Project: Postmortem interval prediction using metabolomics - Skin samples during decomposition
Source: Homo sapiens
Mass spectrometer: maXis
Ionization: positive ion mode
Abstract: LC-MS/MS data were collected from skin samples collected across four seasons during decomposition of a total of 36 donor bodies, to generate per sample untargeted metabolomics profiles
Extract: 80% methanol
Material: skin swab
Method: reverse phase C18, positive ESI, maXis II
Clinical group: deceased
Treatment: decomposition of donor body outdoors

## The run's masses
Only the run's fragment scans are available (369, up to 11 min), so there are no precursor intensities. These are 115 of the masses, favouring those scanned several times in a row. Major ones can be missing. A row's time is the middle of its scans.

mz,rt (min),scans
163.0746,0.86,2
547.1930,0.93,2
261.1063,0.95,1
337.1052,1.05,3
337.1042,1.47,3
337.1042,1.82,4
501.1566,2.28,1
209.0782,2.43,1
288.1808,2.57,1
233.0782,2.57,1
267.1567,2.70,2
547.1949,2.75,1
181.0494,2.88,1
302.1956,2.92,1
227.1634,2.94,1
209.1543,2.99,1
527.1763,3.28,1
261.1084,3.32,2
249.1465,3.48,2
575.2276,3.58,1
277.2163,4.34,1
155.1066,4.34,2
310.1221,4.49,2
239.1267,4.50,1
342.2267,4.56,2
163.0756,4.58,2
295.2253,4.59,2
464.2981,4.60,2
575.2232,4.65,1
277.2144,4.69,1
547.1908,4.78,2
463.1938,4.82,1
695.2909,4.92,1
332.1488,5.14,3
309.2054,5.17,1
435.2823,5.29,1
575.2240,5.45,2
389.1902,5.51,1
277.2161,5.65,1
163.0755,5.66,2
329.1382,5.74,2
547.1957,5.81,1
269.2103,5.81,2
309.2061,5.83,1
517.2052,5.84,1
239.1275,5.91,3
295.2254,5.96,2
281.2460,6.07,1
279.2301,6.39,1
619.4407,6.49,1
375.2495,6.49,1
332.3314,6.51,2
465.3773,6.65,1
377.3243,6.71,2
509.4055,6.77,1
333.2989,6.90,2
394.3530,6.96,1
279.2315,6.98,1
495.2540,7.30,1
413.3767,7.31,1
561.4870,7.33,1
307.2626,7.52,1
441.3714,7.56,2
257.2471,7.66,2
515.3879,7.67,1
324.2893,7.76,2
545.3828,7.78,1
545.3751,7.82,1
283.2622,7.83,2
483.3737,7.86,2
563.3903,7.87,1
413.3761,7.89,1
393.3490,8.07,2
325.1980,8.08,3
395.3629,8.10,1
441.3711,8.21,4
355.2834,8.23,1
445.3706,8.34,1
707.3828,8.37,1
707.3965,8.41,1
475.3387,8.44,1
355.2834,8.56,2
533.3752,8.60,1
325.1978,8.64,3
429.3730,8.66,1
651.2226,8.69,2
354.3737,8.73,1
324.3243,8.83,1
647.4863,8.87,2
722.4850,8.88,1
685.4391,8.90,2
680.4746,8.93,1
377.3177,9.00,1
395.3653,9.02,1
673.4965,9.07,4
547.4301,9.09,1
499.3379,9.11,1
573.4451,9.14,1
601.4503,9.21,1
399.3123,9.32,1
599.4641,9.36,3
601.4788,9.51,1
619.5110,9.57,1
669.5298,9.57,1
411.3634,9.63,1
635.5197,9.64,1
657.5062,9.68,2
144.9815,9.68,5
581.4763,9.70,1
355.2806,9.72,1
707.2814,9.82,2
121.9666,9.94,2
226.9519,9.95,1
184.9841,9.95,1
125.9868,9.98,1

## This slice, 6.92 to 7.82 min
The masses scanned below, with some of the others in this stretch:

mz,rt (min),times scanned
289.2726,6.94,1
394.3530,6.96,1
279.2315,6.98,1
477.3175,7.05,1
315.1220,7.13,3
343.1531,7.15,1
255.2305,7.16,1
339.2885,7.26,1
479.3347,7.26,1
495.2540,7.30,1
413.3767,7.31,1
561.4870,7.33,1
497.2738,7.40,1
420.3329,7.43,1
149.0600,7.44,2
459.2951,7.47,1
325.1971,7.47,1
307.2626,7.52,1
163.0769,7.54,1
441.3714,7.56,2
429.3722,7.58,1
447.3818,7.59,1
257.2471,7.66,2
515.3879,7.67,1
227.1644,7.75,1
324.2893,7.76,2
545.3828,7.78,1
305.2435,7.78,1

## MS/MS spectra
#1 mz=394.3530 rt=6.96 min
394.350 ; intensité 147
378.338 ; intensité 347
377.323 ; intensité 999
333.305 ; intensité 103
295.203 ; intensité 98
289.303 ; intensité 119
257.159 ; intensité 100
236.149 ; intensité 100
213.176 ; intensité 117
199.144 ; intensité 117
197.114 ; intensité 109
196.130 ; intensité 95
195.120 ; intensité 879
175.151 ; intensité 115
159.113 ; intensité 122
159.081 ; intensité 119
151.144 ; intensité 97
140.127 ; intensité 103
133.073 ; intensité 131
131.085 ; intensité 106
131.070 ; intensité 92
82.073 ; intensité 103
Ion formula C21H48NO5+; adduct and structure open. A better scan would help confirm this. Some main peaks are unassigned, so the spectrum may be mixed.

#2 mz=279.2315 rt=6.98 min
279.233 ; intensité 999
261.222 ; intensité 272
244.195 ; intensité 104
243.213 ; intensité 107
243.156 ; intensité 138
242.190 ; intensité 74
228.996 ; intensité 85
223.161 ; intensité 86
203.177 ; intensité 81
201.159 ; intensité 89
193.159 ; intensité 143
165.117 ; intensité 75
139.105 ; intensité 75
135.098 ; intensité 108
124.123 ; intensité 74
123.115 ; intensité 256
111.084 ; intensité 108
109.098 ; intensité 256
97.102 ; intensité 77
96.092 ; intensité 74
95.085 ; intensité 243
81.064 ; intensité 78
Ion formula C18H31O2+; adduct and structure open.

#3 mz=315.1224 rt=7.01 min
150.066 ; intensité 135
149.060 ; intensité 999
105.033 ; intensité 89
Likely formula C18H18O5 ([M+H]+, ion C18H19O5+). A better scan would help confirm this.
Possible structures for C18H18O5 [M+H]+ (probability): Diethylene glycol dibenzoate, O=C(OCCOCCOC(=O)c1ccccc1)c1ccccc1: 0.27; not listed: 0.73
Peak assignments: 105.033: C7H5O+; 149.060: C9H9O2+

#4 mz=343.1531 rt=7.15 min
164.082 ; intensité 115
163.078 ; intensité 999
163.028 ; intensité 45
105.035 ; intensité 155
Tentative composition C20H23O5+. A better scan would help confirm this. Some main peaks are unassigned, so the spectrum may be mixed.

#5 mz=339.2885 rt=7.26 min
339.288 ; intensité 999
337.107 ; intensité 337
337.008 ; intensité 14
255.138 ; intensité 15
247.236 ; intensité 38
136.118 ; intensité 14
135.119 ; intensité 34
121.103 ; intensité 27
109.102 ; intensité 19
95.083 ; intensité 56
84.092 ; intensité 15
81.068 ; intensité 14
Tentative composition C21H39O3+. A better scan would help confirm this.

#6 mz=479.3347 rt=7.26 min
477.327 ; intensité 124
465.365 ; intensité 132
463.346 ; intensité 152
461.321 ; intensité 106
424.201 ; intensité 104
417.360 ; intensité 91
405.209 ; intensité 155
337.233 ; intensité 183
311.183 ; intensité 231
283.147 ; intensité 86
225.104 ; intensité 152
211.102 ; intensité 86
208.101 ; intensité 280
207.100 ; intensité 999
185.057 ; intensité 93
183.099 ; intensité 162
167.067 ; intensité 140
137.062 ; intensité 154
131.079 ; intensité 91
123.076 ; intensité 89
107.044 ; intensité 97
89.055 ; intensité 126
Likely formula C26H48O6 ([M+Na]+, ion C26H48NaO6+). A better scan would help confirm this.
Peak assignments: 167.067: C7H12NaO3+; 183.099: C8H16NaO3+; 337.233: C18H34NaO4+; 461.321: C26H46NaO5+

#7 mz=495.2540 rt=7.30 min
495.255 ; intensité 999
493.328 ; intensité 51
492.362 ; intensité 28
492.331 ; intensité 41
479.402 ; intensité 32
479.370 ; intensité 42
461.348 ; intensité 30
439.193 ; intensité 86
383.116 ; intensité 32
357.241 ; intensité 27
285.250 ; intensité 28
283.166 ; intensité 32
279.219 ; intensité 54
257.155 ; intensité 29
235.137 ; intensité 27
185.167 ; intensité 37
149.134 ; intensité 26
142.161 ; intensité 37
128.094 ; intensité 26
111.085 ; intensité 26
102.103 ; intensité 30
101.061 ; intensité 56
Mass differences fit C4H8 to 439.193. Low-mass fragments fit 149.134 C11H17+, 142.161 C9H20N+, 102.103 C4H12N3+.

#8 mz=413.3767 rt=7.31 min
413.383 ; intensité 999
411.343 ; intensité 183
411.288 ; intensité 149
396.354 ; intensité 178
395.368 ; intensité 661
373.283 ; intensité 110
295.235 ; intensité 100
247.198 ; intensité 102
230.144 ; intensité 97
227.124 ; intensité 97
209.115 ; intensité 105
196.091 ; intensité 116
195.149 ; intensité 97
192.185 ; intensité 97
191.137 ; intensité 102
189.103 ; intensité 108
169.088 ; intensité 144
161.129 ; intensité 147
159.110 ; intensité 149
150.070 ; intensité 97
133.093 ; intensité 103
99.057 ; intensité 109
Tentative composition C29H49O+.

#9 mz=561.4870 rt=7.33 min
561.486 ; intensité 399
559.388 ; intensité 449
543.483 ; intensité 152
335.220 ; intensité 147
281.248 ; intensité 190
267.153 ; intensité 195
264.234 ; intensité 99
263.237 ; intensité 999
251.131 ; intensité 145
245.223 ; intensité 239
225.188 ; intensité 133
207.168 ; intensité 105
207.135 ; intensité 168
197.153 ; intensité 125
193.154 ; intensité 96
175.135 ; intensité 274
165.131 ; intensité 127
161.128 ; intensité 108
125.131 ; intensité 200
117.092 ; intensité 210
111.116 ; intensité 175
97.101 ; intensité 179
Tentative composition C36H65O4+.
Peak assignments: 97.101: C7H13+; 111.116: C8H15+; 117.092: C6H13O2+; 125.131: C9H17+; 197.153: C12H21O2+; 251.131: C14H19O4+; 263.237: C18H31O+; 281.248: C18H33O2+; 335.220: C20H31O4+; 543.483: C36H63O3+; 561.486: precursor

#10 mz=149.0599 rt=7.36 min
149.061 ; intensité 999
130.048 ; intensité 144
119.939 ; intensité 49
Tentative composition C9H9O2+. Possibly formed in the source.

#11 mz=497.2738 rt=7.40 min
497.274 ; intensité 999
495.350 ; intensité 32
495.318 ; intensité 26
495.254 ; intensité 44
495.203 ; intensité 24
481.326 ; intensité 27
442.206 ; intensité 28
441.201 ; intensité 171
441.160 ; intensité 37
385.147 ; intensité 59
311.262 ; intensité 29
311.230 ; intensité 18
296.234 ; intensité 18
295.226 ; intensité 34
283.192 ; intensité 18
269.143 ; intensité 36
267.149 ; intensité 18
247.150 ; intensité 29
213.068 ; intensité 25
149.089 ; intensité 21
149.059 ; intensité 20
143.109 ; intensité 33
Low-mass fragments fit 143.109 C8H15O2+.

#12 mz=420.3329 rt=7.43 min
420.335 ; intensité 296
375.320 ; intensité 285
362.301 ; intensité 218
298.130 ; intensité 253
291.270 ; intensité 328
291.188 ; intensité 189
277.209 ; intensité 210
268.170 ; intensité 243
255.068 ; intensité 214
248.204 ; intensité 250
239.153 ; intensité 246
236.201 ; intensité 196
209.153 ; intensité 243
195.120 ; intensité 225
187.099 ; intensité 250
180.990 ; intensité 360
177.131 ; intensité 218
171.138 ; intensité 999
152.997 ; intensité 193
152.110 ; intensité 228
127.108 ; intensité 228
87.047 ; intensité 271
Tentative composition C22H46NO6+. Another ion of the same compound would help confirm this. Some main peaks are unassigned, so the spectrum may be mixed.

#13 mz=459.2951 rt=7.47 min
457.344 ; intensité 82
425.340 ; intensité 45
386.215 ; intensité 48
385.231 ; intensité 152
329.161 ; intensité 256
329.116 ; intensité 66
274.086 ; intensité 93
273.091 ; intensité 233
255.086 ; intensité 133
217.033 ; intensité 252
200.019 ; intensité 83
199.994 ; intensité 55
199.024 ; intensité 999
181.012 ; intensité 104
Tentative composition C24H43O8+.
Possible structures for C24H42O8 [M+H]+ (probability): tetratert-butyl butane-1,2,3,4-tetracarboxylate, CC(C)(C)OC(=O)CC(C(=O)OC(C)(C)C)C(CC(=O)OC(C)(C)C)C(=O)OC(C)(C)C: 0.05; tetrabutyl butane-1,2,2,4-tetracarboxylate, CCCCOC(=O)CCC(CC(=O)OCCCC)(C(=O)OCCCC)C(=O)OCCCC: 0.04; tetratert-butyl butane-1,1,4,4-tetracarboxylate, CC(C)(C)OC(=O)C(CCC(C(=O)OC(C)(C)C)C(=O)OC(C)(C)C)C(=O)OC(C)(C)C: 0.03; not listed: 0.88
Peak assignments: 181.012: C8H5O5+; 199.024: C8H7O6+; 217.033: C8H9O7+; 329.161: C16H25O7+

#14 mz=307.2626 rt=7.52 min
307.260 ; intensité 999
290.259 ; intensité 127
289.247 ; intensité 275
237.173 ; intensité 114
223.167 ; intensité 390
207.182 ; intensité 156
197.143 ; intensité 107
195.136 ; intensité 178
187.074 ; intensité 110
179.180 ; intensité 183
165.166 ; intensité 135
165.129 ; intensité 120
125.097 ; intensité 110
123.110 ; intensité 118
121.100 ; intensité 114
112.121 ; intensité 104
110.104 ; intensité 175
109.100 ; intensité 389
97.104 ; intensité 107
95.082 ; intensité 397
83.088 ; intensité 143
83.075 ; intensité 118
Tentative composition C20H35O2+.

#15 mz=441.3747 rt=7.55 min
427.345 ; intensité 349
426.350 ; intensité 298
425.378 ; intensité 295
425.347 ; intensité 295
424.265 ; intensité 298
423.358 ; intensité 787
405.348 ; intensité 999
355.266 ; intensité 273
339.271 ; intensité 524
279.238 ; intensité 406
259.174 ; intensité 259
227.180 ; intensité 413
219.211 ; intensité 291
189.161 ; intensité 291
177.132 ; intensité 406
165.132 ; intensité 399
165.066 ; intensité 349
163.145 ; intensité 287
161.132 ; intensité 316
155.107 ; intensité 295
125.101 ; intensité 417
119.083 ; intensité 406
Tentative composition C30H49O2+. Some main peaks are unassigned, so the spectrum may be mixed.

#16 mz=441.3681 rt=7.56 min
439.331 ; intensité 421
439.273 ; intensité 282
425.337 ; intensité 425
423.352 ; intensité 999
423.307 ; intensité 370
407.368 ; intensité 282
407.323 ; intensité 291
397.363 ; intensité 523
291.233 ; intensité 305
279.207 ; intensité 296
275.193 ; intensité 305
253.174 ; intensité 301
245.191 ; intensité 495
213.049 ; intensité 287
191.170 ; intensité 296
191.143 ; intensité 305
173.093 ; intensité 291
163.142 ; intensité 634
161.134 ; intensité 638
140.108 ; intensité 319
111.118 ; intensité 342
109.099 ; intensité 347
Tentative composition C30H49O2+. A better scan would help confirm this. Some main peaks are unassigned, so the spectrum may be mixed.

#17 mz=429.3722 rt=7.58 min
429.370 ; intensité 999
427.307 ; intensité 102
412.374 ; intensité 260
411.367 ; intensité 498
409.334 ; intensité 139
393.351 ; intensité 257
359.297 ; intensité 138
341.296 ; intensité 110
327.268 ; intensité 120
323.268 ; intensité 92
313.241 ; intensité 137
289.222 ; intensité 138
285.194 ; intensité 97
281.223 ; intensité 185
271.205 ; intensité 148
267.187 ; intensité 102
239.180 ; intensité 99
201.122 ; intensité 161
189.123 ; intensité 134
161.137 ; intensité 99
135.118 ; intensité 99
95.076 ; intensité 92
Ion formula C29H49O2+; adduct and structure open.

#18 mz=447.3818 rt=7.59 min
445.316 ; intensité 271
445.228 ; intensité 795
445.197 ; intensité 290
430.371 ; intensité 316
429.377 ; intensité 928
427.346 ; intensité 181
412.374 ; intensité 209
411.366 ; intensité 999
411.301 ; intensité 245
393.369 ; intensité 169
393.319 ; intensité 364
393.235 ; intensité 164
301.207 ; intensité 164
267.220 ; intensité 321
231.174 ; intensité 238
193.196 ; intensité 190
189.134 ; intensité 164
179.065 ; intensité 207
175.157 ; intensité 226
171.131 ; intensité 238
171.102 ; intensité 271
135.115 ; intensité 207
Tentative composition C29H51O3+. Some main peaks are unassigned, so the spectrum may be mixed.

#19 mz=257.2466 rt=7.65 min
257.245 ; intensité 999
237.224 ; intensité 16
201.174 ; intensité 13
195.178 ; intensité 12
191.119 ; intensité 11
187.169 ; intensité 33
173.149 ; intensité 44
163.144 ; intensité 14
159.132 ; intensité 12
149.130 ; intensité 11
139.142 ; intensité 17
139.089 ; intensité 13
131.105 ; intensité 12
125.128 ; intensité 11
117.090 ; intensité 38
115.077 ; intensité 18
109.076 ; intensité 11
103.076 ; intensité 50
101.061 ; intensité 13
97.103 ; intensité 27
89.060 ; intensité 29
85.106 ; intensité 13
Ion formula C16H33O2+; adduct and structure open.

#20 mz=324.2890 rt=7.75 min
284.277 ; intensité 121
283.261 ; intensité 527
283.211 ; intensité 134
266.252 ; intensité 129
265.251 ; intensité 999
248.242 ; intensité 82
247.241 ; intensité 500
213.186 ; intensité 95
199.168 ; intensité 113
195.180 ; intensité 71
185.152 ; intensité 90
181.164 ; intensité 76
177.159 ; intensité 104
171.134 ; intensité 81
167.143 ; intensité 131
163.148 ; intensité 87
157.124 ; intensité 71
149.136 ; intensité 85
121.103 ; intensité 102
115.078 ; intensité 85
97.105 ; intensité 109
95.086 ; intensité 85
Tentative composition C20H38NO2+.
Peak assignments: 95.086: C7H11+; 163.148: C12H19+; 167.143: C11H19O+; 199.168: C12H23O2+; 213.186: C13H25O2+; 247.241: C18H31+; 265.251: C18H33O+; 283.261: C18H35O2+

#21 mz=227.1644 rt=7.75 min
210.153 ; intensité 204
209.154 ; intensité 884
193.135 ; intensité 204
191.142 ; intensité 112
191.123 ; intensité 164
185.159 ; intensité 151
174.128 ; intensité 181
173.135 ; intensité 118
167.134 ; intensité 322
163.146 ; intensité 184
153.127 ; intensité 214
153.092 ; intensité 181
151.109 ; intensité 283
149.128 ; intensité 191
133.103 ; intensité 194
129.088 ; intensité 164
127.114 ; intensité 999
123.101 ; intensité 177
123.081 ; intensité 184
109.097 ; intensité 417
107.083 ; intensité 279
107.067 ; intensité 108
Mass differences fit H2O to 209.154, 3 H2O to 173.135.

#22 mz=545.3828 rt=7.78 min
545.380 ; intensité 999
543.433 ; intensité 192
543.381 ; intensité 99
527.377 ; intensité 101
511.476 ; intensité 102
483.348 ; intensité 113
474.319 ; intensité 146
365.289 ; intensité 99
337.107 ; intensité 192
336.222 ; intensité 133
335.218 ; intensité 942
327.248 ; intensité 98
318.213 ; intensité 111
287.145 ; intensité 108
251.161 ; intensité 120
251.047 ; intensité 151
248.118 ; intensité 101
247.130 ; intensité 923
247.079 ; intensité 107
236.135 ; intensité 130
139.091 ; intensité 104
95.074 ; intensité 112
Tentative composition C31H54NaO6+. Another ion of the same compound would help confirm this.
Peak assignments: 247.130: C13H20NaO3+; 251.161: C13H24NaO3+; 327.248: C17H36NaO4+; 365.289: C19H41O6+; 545.380: precursor

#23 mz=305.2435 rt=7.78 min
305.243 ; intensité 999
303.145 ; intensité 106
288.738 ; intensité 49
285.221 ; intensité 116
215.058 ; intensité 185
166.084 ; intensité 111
Ion formula C18H34NaO2+; adduct and structure open. Another ion of the same compound would help confirm this.

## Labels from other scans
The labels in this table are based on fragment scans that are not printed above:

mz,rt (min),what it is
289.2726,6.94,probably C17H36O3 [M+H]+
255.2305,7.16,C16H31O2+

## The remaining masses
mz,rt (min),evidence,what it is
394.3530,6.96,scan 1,probably C21H48NO5+ (the spectrum may be mixed)
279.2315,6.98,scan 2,probably C18H31O2+
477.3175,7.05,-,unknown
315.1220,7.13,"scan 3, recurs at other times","probably C18H18O5 [M+H]+ (perhaps background, or a peak's tail)"
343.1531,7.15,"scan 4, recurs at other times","tentatively C20H23O5+ (the spectrum may be mixed) (perhaps background, or a peak's tail)"
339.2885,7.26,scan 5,tentatively C21H39O3+
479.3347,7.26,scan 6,probably C26H48O6 [M+Na]+
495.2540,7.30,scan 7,unknown
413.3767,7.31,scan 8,tentatively C29H49O+
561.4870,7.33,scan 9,tentatively C36H65O4+
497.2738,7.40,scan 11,unknown
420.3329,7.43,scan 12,tentatively C22H46NO6+ (the spectrum may be mixed)
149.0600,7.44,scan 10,tentatively C9H9O2+
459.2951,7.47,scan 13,tentatively C24H43O8+
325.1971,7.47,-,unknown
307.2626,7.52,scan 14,tentatively C20H35O2+
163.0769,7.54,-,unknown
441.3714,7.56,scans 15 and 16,tentatively C30H49O2+ (the spectrum may be mixed)
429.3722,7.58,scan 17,probably C29H49O2+
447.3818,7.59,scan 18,tentatively C29H51O3+ (the spectrum may be mixed)
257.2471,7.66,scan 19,probably C16H33O2+
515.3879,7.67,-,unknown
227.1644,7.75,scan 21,unknown
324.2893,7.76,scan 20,tentatively C20H38NO2+
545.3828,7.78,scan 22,tentatively C31H54NaO6+
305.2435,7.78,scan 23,probably C18H34NaO2+